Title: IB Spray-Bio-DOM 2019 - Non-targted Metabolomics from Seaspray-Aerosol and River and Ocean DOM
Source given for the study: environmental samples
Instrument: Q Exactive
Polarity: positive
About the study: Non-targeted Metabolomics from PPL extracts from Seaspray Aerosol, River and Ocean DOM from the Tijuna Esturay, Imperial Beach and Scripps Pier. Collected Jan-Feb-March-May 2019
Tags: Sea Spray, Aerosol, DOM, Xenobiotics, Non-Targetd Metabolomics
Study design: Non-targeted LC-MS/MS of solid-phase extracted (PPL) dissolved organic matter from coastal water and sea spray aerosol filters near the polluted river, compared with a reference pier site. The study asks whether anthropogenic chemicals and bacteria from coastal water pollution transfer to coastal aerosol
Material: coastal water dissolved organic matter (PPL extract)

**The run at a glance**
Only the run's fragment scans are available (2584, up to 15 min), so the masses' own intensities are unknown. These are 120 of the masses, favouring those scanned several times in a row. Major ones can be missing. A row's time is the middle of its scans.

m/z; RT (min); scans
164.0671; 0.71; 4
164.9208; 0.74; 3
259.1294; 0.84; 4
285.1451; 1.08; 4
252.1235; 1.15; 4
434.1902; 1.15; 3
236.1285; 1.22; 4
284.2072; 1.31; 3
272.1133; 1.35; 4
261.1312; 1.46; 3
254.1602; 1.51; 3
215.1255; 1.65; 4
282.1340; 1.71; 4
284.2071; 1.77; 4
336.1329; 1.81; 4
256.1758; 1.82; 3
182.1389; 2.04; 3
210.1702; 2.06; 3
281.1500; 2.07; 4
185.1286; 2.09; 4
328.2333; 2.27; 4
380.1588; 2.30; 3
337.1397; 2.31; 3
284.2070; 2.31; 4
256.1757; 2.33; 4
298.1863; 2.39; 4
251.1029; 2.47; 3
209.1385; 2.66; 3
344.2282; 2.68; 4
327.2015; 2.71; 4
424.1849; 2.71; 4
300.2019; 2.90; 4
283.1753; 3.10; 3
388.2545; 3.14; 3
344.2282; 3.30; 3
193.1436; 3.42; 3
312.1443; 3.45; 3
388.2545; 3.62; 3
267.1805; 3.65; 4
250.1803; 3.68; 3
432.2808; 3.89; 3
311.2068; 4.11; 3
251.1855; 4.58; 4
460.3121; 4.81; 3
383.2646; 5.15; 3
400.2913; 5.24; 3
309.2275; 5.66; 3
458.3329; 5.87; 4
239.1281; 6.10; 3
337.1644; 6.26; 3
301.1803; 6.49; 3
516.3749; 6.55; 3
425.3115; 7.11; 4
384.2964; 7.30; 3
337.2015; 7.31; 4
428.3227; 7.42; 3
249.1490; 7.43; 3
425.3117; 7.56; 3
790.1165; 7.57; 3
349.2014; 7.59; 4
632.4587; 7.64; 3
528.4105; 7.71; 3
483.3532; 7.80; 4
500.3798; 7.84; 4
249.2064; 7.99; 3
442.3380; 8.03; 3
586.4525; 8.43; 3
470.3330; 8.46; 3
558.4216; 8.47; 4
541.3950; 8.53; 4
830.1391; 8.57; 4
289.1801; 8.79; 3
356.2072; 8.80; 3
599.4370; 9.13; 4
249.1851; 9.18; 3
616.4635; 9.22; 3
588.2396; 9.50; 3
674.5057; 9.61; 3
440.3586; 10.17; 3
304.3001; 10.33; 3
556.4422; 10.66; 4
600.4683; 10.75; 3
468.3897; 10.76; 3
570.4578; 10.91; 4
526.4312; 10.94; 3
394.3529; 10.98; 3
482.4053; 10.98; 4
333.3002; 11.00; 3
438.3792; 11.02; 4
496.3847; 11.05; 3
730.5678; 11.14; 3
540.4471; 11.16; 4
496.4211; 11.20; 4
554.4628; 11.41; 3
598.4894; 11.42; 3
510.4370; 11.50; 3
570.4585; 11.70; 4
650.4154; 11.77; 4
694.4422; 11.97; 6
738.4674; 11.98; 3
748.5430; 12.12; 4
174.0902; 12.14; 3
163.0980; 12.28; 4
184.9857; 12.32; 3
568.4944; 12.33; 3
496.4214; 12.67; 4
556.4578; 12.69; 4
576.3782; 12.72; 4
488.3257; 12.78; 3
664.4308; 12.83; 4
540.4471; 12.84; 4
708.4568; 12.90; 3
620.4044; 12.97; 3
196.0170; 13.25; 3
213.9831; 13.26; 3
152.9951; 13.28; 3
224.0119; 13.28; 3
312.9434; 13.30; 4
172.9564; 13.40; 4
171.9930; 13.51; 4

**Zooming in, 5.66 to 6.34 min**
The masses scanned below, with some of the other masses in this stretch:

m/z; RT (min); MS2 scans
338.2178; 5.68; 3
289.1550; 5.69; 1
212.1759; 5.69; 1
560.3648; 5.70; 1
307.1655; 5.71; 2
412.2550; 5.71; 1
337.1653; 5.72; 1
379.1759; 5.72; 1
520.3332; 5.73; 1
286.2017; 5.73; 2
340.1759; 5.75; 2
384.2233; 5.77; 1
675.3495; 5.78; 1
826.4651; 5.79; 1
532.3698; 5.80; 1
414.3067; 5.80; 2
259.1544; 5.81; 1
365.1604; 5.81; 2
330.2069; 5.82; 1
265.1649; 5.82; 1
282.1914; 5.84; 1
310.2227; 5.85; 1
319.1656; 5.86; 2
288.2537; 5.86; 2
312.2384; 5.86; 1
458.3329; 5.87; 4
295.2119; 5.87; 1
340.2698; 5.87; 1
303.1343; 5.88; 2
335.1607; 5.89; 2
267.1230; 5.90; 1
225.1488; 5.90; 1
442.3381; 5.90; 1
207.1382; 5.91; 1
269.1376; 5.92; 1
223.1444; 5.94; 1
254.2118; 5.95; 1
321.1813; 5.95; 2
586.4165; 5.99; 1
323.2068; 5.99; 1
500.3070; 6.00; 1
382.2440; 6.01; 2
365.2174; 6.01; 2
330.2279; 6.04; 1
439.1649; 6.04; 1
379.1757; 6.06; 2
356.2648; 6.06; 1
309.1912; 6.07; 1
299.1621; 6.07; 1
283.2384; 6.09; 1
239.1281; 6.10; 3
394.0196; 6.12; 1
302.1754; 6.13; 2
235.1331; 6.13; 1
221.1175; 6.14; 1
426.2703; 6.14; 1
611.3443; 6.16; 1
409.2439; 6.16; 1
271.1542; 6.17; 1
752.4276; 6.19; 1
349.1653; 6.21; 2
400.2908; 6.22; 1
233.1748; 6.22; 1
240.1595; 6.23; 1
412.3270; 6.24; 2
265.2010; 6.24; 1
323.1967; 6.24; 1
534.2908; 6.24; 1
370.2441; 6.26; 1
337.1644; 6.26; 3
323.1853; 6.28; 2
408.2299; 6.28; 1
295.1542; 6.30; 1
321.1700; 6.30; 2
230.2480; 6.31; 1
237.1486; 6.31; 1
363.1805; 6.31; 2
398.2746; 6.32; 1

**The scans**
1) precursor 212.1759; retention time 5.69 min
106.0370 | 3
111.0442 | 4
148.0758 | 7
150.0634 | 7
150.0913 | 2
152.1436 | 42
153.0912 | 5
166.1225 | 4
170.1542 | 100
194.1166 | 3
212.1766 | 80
Assigned product ions: 170.1542 C10H20NO+, 152.1436 C10H18N+. Likely formula C11H21N3O ([M+H]+, ion C11H22N3O+). Estimated probability 0.80.

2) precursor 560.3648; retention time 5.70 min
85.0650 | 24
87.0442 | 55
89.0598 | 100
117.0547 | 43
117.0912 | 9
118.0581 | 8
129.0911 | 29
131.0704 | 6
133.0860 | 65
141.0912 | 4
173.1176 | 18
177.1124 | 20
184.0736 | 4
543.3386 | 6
Assigned product ions: 133.0860 C6H13O3+, 117.0547 C5H9O3+, 89.0598 C4H9O2+, 87.0442 C4H7O2+. [M+NH4]+ of C25H50O12; best candidate, uncertain: C=CCOCCOCCOCCOCCOCCOCCOCCOCCOCCOCCOCCO. Estimated probability 0.61.
Chance of each structure for C25H50O12 [M+NH4]+:
- C=CCOCCOCCOCCOCCOCCOCCOCCOCCOCCOCCOCCO 0.61
- none of these 0.39

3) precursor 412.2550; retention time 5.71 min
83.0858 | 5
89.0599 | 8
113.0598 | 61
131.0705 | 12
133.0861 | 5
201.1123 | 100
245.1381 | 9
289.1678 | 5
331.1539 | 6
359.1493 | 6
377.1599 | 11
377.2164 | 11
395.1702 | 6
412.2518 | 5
Likely formula C18H34O9 ([M+NH4]+, ion C18H38NO9+). A better scan would help confirm this. Estimated probability 0.71.

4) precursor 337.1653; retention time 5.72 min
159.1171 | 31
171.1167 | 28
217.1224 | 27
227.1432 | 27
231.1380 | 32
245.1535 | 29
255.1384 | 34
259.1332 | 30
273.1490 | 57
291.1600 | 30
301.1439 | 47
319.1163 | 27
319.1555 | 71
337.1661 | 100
Precursor loses H2O to 319.1555, 2 H2O to 301.1439, CH2O2 to 291.1600, CH2O2 + H2O to 273.1490. Assigned product ions: 301.1439 C18H21O4+, 273.1490 C17H21O3+, 255.1384 C17H19O2+, 231.1380 C15H19O2+. Likely formula C18H24O6 ([M+H]+, ion C18H25O6+). Estimated probability 0.93.

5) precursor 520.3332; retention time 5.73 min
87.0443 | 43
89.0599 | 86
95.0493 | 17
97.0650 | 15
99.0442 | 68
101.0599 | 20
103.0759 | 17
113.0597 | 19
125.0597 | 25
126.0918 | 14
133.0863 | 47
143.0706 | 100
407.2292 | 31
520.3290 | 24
Assigned ions: 143.0706 C7H11O3+, 133.0863 C6H13O3+, 99.0442 C5H7O2+, 89.0599 C4H9O2+. Likely formula C22H46O12 ([M+NH4]+, ion C22H50NO12+). Estimated probability 0.77.
Chance of each structure for C22H46O12 [M+NH4]+:
- undecaethylene glycol, OCCOCCOCCOCCOCCOCCOCCOCCOCCOCCOCCO 0.10
- none of these 0.90

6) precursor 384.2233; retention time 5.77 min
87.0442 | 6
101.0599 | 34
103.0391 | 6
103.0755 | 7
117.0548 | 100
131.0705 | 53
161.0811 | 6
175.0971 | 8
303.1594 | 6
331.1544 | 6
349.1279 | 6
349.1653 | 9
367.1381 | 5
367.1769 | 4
Likely formula C16H30O9 ([M+NH4]+, ion C16H34NO9+). Estimated probability 0.74.
Chance of each structure for C16H30O9 [M+NH4]+:
- CCOC(=O)COCCOCCOCCOCCOCC(=O)OCC 0.09
- COC(=O)CCOCCOCCOCCOCCOCCC(=O)OC 0.04
- none of these 0.87

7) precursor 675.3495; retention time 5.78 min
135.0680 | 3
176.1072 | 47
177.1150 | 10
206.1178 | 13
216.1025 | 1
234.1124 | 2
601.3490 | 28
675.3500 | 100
Precursor loses C2H2O3 to 601.3490. Tentative formulas, best first: C35H51N2O11+ 0.28.

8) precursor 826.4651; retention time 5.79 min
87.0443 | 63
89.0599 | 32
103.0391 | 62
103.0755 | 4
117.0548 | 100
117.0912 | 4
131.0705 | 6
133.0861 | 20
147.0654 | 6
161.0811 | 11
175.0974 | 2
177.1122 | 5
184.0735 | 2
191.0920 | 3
Fragment formulas: 117.0548 C5H9O3+, 103.0391 C4H7O3+, 89.0599 C4H9O2+, 87.0443 C4H7O2+. [M+NH4]+ of C35H68O20; best candidate, uncertain: COC(=O)COCCOCCOCCOCCOCCOCCOCCOCCOCCOCCOCCOCCOCCOCCOCCOCC(=O)O. Estimated probability 0.51.
Chance of each structure for C35H68O20 [M+NH4]+:
- COC(=O)COCCOCCOCCOCCOCCOCCOCCOCCOCCOCCOCCOCCOCCOCCOCCOCC(=O)O 0.51
- none of these 0.49

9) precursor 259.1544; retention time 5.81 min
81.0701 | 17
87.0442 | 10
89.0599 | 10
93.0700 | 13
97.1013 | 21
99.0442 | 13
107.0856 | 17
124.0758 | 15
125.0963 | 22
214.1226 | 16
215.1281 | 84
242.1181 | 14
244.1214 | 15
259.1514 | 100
Precursor loses C6H10O5 to 97.1013. Fragments with one fitting formula: 125.0963 C8H13O+, 124.0758 C7H10NO+, 107.0856 C8H11+, 97.1013 C7H13+, 81.0701 C6H9+. Tentative formulas, best first: C13H23O5+ 0.35.

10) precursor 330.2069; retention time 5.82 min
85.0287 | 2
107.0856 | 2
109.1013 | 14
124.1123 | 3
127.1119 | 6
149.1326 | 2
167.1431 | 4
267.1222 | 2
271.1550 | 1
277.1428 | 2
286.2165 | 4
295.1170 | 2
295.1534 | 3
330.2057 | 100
Precursor loses CO2 to 286.2165. Best ion formula, uncertain: C20H28NO3+. Estimated probability 0.81.

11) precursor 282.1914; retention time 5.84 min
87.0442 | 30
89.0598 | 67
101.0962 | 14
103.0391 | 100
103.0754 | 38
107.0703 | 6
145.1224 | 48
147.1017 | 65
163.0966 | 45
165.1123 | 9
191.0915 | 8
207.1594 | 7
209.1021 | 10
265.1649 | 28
Precursor loses NH3 to 265.1649. Assigned product ions: 103.0391 C4H7O3+, 89.0598 C4H9O2+. [M+NH4]+ of C12H24O6; best candidate, uncertain: 2-[2-[2-(2-butoxyethoxy)ethoxy]ethoxy]acetic acid, CCCCOCCOCCOCCOCC(=O)O. Estimated probability 0.52.
Chance of each structure for C12H24O6 [M+NH4]+:
- 2-[2-[2-(2-butoxyethoxy)ethoxy]ethoxy]acetic acid, CCCCOCCOCCOCCOCC(=O)O 0.52
- none of these 0.48

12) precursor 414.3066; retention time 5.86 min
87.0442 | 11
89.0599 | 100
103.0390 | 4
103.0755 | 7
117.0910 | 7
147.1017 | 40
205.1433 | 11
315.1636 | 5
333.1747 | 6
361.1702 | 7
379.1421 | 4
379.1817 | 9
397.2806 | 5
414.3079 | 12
Likely formula C19H40O8 ([M+NH4]+, ion C19H44NO8+). A better scan would help confirm this. Estimated probability 0.92.

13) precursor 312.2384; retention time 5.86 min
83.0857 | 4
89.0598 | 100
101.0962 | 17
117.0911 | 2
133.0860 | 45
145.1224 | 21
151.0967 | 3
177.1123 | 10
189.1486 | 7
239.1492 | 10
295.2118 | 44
Precursor loses NH3 to 295.2118. Assigned product ions: 295.2118 C14H31O6+, 145.1224 C8H17O2+, 133.0860 C6H13O3+, 89.0598 C4H9O2+. [M+NH4]+ of C14H30O6, probably 2-[2-[2-[2-(2-butoxyethoxy)ethoxy]ethoxy]ethoxy]ethanol, CCCCOCCOCCOCCOCCOCCO. Estimated probability 0.73.
Chance of each structure for C14H30O6 [M+NH4]+:
- 2-[2-[2-[2-(2-butoxyethoxy)ethoxy]ethoxy]ethoxy]ethanol, CCCCOCCOCCOCCOCCOCCO 0.73
- none of these 0.27

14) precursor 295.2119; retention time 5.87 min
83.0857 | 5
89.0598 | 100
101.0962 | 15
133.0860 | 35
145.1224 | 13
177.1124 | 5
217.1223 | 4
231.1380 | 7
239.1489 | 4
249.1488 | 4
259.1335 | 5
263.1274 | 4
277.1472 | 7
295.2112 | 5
Comes out with scan 13, and together they fit one molecule, C14H30O6, as [M+NH4]+ there and [M+H]+ here. Fragment formulas: 133.0860 C6H13O3+, 101.0962 C6H13O+, 89.0598 C4H9O2+. [M+H]+ of C14H30O6; best candidate, uncertain: 2-[2-[2-[2-(2-butoxyethoxy)ethoxy]ethoxy]ethoxy]ethanol, CCCCOCCOCCOCCOCCOCCO. Estimated probability 0.66.
Chance of each structure for C14H30O6 [M+H]+:
- 2-[2-[2-[2-(2-butoxyethoxy)ethoxy]ethoxy]ethoxy]ethanol, CCCCOCCOCCOCCOCCOCCO 0.66
- none of these 0.34

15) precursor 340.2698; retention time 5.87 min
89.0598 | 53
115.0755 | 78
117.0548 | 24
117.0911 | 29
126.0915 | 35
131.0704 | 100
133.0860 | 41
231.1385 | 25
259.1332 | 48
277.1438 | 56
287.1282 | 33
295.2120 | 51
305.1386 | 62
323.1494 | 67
Precursor loses C2H7N to 295.2120. Best ion formula, uncertain: C16H38NO6+. A better scan would help confirm this. Estimated probability 0.81.

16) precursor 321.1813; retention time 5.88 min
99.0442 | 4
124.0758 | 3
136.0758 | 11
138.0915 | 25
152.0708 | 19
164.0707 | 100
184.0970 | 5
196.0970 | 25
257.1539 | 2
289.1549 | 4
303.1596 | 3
Likely formula C17H24N2O4 ([M+H]+, ion C17H25N2O4+). A better scan would help confirm this. Estimated probability 0.79.

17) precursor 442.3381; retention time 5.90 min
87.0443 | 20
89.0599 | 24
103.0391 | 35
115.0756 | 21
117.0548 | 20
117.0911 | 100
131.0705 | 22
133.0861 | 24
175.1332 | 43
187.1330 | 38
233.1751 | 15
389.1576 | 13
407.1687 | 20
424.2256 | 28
Likely PPG (7), CC(O)COC(C)COC(C)COC(C)COC(C)COC(C)COC(C)CO or a close isomer (C21H44O8, [M+NH4]+). Estimated probability 0.75.
Chance of each structure for C21H44O8 [M+NH4]+:
- PPG (7), CC(O)COC(C)COC(C)COC(C)COC(C)COC(C)COC(C)CO 0.50
- CC(O)COCC(C)OCC(C)OCC(C)OCC(C)OCC(C)OCC(C)O 0.04
- none of these 0.46

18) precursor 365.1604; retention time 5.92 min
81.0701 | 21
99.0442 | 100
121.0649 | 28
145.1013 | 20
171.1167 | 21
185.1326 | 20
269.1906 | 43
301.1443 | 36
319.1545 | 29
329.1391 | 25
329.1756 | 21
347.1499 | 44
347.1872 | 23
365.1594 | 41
Precursor loses H2O to 347.1499, 2 H2O to 329.1391, CH2O2 to 319.1545, CH2O2 + H2O to 301.1443. Likely formula C19H24O7 ([M+H]+, ion C19H25O7+). Estimated probability 0.83.

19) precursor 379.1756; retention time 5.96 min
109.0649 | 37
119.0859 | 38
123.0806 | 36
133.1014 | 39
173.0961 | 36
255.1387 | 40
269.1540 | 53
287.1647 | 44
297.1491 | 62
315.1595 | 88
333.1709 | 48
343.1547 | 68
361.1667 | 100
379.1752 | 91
Precursor loses 2 H2O to 343.1547, CH2O2 to 333.1709, CH2O2 + H2O to 315.1595. Likely formula C20H26O7 ([M+H]+, ion C20H27O7+). Estimated probability 0.92.

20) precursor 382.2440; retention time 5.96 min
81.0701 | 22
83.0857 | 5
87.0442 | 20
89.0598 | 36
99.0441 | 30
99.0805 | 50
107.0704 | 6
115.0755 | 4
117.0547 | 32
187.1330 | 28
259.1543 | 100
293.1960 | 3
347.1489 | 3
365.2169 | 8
Fragment formulas: 117.0547 C5H9O3+, 99.0805 C6H11O+, 99.0441 C5H7O2+, 89.0598 C4H9O2+. Likely formula C17H32O8 ([M+NH4]+, ion C17H36NO8+). Estimated probability 0.94.

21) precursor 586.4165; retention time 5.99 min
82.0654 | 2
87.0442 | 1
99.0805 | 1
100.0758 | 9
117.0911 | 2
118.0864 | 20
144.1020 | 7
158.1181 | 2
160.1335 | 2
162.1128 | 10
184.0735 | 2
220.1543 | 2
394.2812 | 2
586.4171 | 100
Tentative formulas, best first: C28H60NO11+ 0.75. If C28H60NO11+: fragment formulas: 162.1128 C7H16NO3+, 118.0864 C5H12NO2+.

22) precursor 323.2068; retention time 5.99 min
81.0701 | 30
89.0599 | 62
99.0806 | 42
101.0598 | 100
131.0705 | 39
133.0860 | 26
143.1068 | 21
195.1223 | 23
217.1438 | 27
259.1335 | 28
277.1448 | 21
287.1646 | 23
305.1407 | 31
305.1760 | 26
Best ion formula, uncertain: C15H31O7+. This ion alone may not settle the call. Estimated probability 0.75.

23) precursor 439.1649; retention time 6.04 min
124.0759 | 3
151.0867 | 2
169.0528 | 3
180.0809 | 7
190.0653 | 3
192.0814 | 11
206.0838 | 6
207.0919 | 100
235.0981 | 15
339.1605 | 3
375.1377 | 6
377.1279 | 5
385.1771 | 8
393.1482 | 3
[M+H]+ of C22H23ClN6O2; a weak lead is CC(O)CCc1nc(Cl)c(CO)n1Cc1ccc(-c2ccccc2-c2nn[nH]n2)cc1 or something close to it. Estimated probability 0.52.
Chance of each structure for C22H23ClN6O2 [M+H]+:
- CC(O)CCc1nc(Cl)c(CO)n1Cc1ccc(-c2ccccc2-c2nn[nH]n2)cc1 0.32
- CCCC(O)c1nc(Cl)c(CO)n1Cc1ccc(-c2ccccc2-c2nn[nH]n2)cc1 0.06
- none of these 0.62

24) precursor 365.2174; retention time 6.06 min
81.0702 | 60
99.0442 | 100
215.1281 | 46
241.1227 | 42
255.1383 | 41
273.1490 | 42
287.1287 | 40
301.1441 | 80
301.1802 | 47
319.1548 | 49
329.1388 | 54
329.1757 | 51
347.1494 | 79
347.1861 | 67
Elutes with scan 20, and together they fit one molecule, C17H32O8, as [M+NH4]+ there and [M+H]+ here. So this ion is probably C17H33O8+.

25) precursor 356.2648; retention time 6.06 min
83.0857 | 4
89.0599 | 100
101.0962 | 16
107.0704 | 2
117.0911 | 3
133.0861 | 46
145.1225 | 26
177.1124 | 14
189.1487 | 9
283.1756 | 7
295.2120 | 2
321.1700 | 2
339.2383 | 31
Precursor loses NH3 to 339.2383. [M+NH4]+ of C16H34O7, probably CCCCOCCOCCOCCOCCOCCOCCO. Estimated probability 0.70. Class: Organooxygen compounds.
Chance of each structure for C16H34O7 [M+NH4]+:
- CCCCOCCOCCOCCOCCOCCOCCO 0.70
- CC(C)COCCOCCOCCOCCOCCOCCO 0.03
- none of these 0.27

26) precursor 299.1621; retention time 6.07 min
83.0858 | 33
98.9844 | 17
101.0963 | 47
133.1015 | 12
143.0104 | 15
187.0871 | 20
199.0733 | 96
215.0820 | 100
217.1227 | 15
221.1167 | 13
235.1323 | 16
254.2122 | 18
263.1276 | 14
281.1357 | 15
Fragment formulas: 199.0733 C6H16O5P+, 101.0963 C6H13O+, 98.9844 H4O4P+, 83.0858 C6H11+. The ion is C12H28O6P+. Estimated probability 0.99. Class: Organic phosphoric acids and derivatives.

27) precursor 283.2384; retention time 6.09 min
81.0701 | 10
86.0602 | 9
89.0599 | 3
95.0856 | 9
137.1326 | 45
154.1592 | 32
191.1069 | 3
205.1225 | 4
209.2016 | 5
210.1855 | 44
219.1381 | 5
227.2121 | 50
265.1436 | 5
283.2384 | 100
[M+H]+ of C16H30N2O2; a weak lead is CCC(=O)NCC1(C)CC(NC(=O)CC)CC(C)(C)C1 or something close to it. Estimated probability 0.51.
Chance of each structure for C16H30N2O2 [M+H]+:
- CCC(=O)NCC1(C)CC(NC(=O)CC)CC(C)(C)C1 0.29
- none of these 0.71

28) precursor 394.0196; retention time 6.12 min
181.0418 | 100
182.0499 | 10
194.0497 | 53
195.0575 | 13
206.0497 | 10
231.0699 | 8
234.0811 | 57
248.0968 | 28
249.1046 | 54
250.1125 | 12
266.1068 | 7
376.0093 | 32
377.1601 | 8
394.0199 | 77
Precursor loses H2O to 376.0093. Tentative formulas, best first: C18H18BrClNO2+ 0.13.

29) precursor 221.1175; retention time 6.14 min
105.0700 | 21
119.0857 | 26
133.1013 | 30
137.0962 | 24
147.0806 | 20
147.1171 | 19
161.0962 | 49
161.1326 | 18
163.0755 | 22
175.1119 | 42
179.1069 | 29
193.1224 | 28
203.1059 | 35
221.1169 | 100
Precursor loses H2O to 203.1059, C2H2O to 179.1069, CH2O2 to 175.1119, C2H4O2 to 161.0962. Likely formula C13H16O3 ([M+H]+, ion C13H17O3+). Estimated probability 0.75.

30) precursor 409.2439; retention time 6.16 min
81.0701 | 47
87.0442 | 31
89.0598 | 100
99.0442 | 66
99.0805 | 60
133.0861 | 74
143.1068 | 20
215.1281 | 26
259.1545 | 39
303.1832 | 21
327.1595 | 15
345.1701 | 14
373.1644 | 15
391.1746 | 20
Likely formula C19H36O9 ([M+H]+, ion C19H37O9+). Estimated probability 0.78.

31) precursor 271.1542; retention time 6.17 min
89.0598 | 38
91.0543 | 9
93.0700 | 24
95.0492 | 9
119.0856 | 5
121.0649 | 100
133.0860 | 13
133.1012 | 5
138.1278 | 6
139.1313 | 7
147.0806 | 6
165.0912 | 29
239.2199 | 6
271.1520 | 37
[M+H]+ of C14H22O5; best candidate, uncertain: 2-[2-[2-(2-phenoxyethoxy)ethoxy]ethoxy]ethanol, OCCOCCOCCOCCOc1ccccc1. Estimated probability 0.53.
Chance of each structure for C14H22O5 [M+H]+:
- 2-[2-[2-(2-phenoxyethoxy)ethoxy]ethoxy]ethanol, OCCOCCOCCOCCOc1ccccc1 0.53
- none of these 0.47

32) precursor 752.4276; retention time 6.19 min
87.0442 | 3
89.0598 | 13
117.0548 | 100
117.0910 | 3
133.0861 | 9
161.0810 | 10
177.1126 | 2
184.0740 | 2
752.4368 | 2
Assigned ions: 161.0810 C7H13O4+, 117.0548 C5H9O3+, 89.0598 C4H9O2+. [M+NH4]+ of C32H62O18; best candidate, uncertain: COC(=O)COCCOCCOCCOCCOCCOCCOCCOCCOCCOCCOCCOCCOCCOCC(=O)OC. Estimated probability 0.62.
Chance of each structure for C32H62O18 [M+NH4]+:
- COC(=O)COCCOCCOCCOCCOCCOCCOCCOCCOCCOCCOCCOCCOCCOCC(=O)OC 0.62
- O=C(O)CCOCCOCCOCCOCCOCCOCCOCCOCCOCCOCCOCCOCCOCCOCCC(=O)O 0.11
- none of these 0.27

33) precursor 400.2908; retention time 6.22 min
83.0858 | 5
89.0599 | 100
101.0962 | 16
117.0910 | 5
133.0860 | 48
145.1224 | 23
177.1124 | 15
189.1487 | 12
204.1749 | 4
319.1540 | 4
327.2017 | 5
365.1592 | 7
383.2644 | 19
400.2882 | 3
Precursor loses NH3 to 383.2644. Assigned ions: 145.1224 C8H17O2+, 133.0860 C6H13O3+, 89.0599 C4H9O2+. [M+NH4]+ of C18H38O8, probably CCCCOCCOCCOCCOCCOCCOCCOCCO. Estimated probability 0.70. Class: Organooxygen compounds.
Chance of each structure for C18H38O8 [M+NH4]+:
- CCCCOCCOCCOCCOCCOCCOCCOCCO 0.70
- none of these 0.30

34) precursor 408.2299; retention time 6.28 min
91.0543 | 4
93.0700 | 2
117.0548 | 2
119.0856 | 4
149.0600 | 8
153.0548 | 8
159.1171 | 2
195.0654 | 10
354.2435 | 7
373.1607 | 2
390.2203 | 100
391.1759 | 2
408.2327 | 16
Precursor loses H2O to 390.2203. Likely formula C23H34ClNO3 ([M+H]+, ion C23H35ClNO3+). Estimated probability 0.75.
Chance of each structure for C23H34ClNO3 [M+H]+:
- Pinnarine, CC1=CCC2CCCC3(CCCC3C(C)C=CC(O)C=C(Cl)CCOC1=O)N2 0.12
- CC1C=CC(O)C=C(Cl)CCOC(=O)C2CCC3CCCC4(CCCC14)N3C2 0.05
- none of these 0.83

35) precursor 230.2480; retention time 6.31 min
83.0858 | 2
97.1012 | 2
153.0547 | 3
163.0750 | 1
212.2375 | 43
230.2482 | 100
Assigned product ions: 212.2375 C14H30N+, 97.1012 C7H13+, 83.0858 C6H11+. Likely formula C14H31NO ([M+H]+, ion C14H32NO+). Estimated probability 0.98.

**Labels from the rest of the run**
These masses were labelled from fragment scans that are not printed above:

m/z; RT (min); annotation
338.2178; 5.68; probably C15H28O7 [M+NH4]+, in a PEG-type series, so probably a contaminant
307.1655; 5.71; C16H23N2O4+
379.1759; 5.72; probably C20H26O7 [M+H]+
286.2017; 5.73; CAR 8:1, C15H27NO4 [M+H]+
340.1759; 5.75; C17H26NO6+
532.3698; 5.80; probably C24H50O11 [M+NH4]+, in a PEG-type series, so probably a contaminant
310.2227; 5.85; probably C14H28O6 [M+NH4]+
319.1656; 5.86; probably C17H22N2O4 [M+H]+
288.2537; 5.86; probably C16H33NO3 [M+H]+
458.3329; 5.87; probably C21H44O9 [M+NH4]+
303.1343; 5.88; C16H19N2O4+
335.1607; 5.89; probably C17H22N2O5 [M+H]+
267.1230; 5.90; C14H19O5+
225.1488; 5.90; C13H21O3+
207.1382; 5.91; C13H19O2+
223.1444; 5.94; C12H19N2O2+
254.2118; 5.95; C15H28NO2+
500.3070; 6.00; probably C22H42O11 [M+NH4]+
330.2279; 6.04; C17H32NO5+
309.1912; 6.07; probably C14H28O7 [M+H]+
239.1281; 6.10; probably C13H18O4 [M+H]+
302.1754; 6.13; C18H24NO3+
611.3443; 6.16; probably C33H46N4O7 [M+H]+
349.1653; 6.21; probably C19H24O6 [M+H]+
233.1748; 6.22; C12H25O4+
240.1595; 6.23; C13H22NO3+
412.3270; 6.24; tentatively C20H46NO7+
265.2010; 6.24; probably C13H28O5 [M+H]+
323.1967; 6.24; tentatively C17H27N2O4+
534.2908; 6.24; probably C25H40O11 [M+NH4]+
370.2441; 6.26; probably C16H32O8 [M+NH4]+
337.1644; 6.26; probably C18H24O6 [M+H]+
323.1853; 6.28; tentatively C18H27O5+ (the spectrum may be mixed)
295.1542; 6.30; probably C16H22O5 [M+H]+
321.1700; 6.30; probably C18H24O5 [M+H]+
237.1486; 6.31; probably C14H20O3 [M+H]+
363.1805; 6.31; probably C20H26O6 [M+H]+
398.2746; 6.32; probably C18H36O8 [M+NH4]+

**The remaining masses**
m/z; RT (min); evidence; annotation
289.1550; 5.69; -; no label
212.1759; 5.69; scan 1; probably C11H21N3O [M+H]+
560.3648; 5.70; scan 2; tentatively C=CCOCCOCCOCCOCCOCCOCCOCCOCCOCCOCCOCCO, C25H50O12 [M+NH4]+, usually a lab contaminant
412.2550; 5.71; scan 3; probably C18H34O9 [M+NH4]+
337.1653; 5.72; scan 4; probably C18H24O6 [M+H]+
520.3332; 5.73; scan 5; probably C22H46O12 [M+NH4]+
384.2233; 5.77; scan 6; probably C16H30O9 [M+NH4]+
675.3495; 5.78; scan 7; no label
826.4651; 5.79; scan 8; tentatively COC(=O)COCCOCCOCCOCCOCCOCCOCCOCCOCCOCCOCCOCCOCCOCCOCCOCC(=O)O, C35H68O20 [M+NH4]+, usually a lab contaminant
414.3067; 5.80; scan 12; probably C19H40O8 [M+NH4]+
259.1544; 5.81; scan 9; no label
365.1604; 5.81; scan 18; probably C19H24O7 [M+H]+
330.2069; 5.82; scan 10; tentatively C20H28NO3+
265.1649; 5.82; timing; probably [M+H]+ of the molecule that gives 282.1914 (C12H24O6), usually a lab contaminant
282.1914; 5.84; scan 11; tentatively 2-[2-[2-(2-butoxyethoxy)ethoxy]ethoxy]acetic acid, C12H24O6 [M+NH4]+, usually a lab contaminant
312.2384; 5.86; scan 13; likely 2-[2-[2-[2-(2-butoxyethoxy)ethoxy]ethoxy]ethoxy]ethanol, C14H30O6 [M+NH4]+, usually a lab contaminant
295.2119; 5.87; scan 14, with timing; probably [M+H]+ of the molecule that gives 312.2384 (C14H30O6), usually a lab contaminant
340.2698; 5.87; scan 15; tentatively C16H38NO6+
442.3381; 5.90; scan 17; likely PPG (7) or an isomer, C21H44O8 [M+NH4]+, usually a lab contaminant
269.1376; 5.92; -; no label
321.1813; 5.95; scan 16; probably C17H24N2O4 [M+H]+
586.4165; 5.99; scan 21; no label
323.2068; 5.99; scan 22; tentatively C15H31O7+
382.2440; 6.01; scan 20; probably C17H32O8 [M+NH4]+, in a PEG-type series, so probably a contaminant
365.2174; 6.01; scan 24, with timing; probably [M+H]+ of the molecule that gives 382.2440 (C17H32O8), in a PEG-type series, so probably a contaminant
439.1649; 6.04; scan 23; tentatively CC(O)CCc1nc(Cl)c(CO)n1Cc1ccc(-c2ccccc2-c2nn[nH]n2)cc1 or an isomer, C22H23ClN6O2 [M+H]+
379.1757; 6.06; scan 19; probably C20H26O7 [M+H]+
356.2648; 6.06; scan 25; likely CCCCOCCOCCOCCOCCOCCOCCO, C16H34O7 [M+NH4]+, usually a lab contaminant
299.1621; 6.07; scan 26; C12H28O6P+
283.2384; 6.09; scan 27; tentatively CCC(=O)NCC1(C)CC(NC(=O)CC)CC(C)(C)C1 or an isomer, C16H30N2O2 [M+H]+
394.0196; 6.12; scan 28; no label
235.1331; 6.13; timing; probably [M+H-2H2O]+ of the molecule that gives 271.1542 (C14H22O5), usually a lab contaminant
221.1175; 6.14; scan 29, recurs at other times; probably C13H16O3 [M+H]+ (perhaps background, or a peak's tail)
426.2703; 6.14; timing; probably [M+NH4]+ of the molecule that gives 409.2439 (C19H36O9)
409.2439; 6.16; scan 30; probably C19H36O9 [M+H]+
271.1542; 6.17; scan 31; tentatively 2-[2-[2-(2-phenoxyethoxy)ethoxy]ethoxy]ethanol, C14H22O5 [M+H]+, usually a lab contaminant
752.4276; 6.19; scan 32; tentatively COC(=O)COCCOCCOCCOCCOCCOCCOCCOCCOCCOCCOCCOCCOCCOCC(=O)OC, C32H62O18 [M+NH4]+, usually a lab contaminant
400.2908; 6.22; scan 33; likely CCCCOCCOCCOCCOCCOCCOCCOCCO, C18H38O8 [M+NH4]+, usually a lab contaminant
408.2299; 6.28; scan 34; probably C23H34ClNO3 [M+H]+
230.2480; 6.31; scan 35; probably C14H31NO [M+H]+

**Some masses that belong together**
- At 5.84 min, 2 masses probably come from one molecule, tentatively 2-[2-[2-(2-butoxyethoxy)ethoxy]ethoxy]acetic acid (C12H24O6), usually a lab contaminant: 282.1914 [M+NH4]+ and 265.1649 [M+H]+.
- At 5.86 min, 2 masses probably come from one molecule, likely 2-[2-[2-[2-(2-butoxyethoxy)ethoxy]ethoxy]ethoxy]ethanol (C14H30O6), usually a lab contaminant: 312.2384 [M+NH4]+ and 295.2119 [M+H]+.
- At 6.01 min, 2 masses probably come from one molecule, C17H32O8, in a PEG-type series, so probably a contaminant: 382.2440 [M+NH4]+ and 365.2174 [M+H]+.
- At 6.16 min, 2 masses probably come from one molecule, C19H36O9: 409.2439 [M+H]+ and 426.2703 [M+NH4]+.
- At 6.17 min, 2 masses probably come from one molecule, tentatively 2-[2-[2-(2-phenoxyethoxy)ethoxy]ethoxy]ethanol (C14H22O5), usually a lab contaminant: 271.1542 [M+H]+ and 235.1331 [M+H-2H2O]+.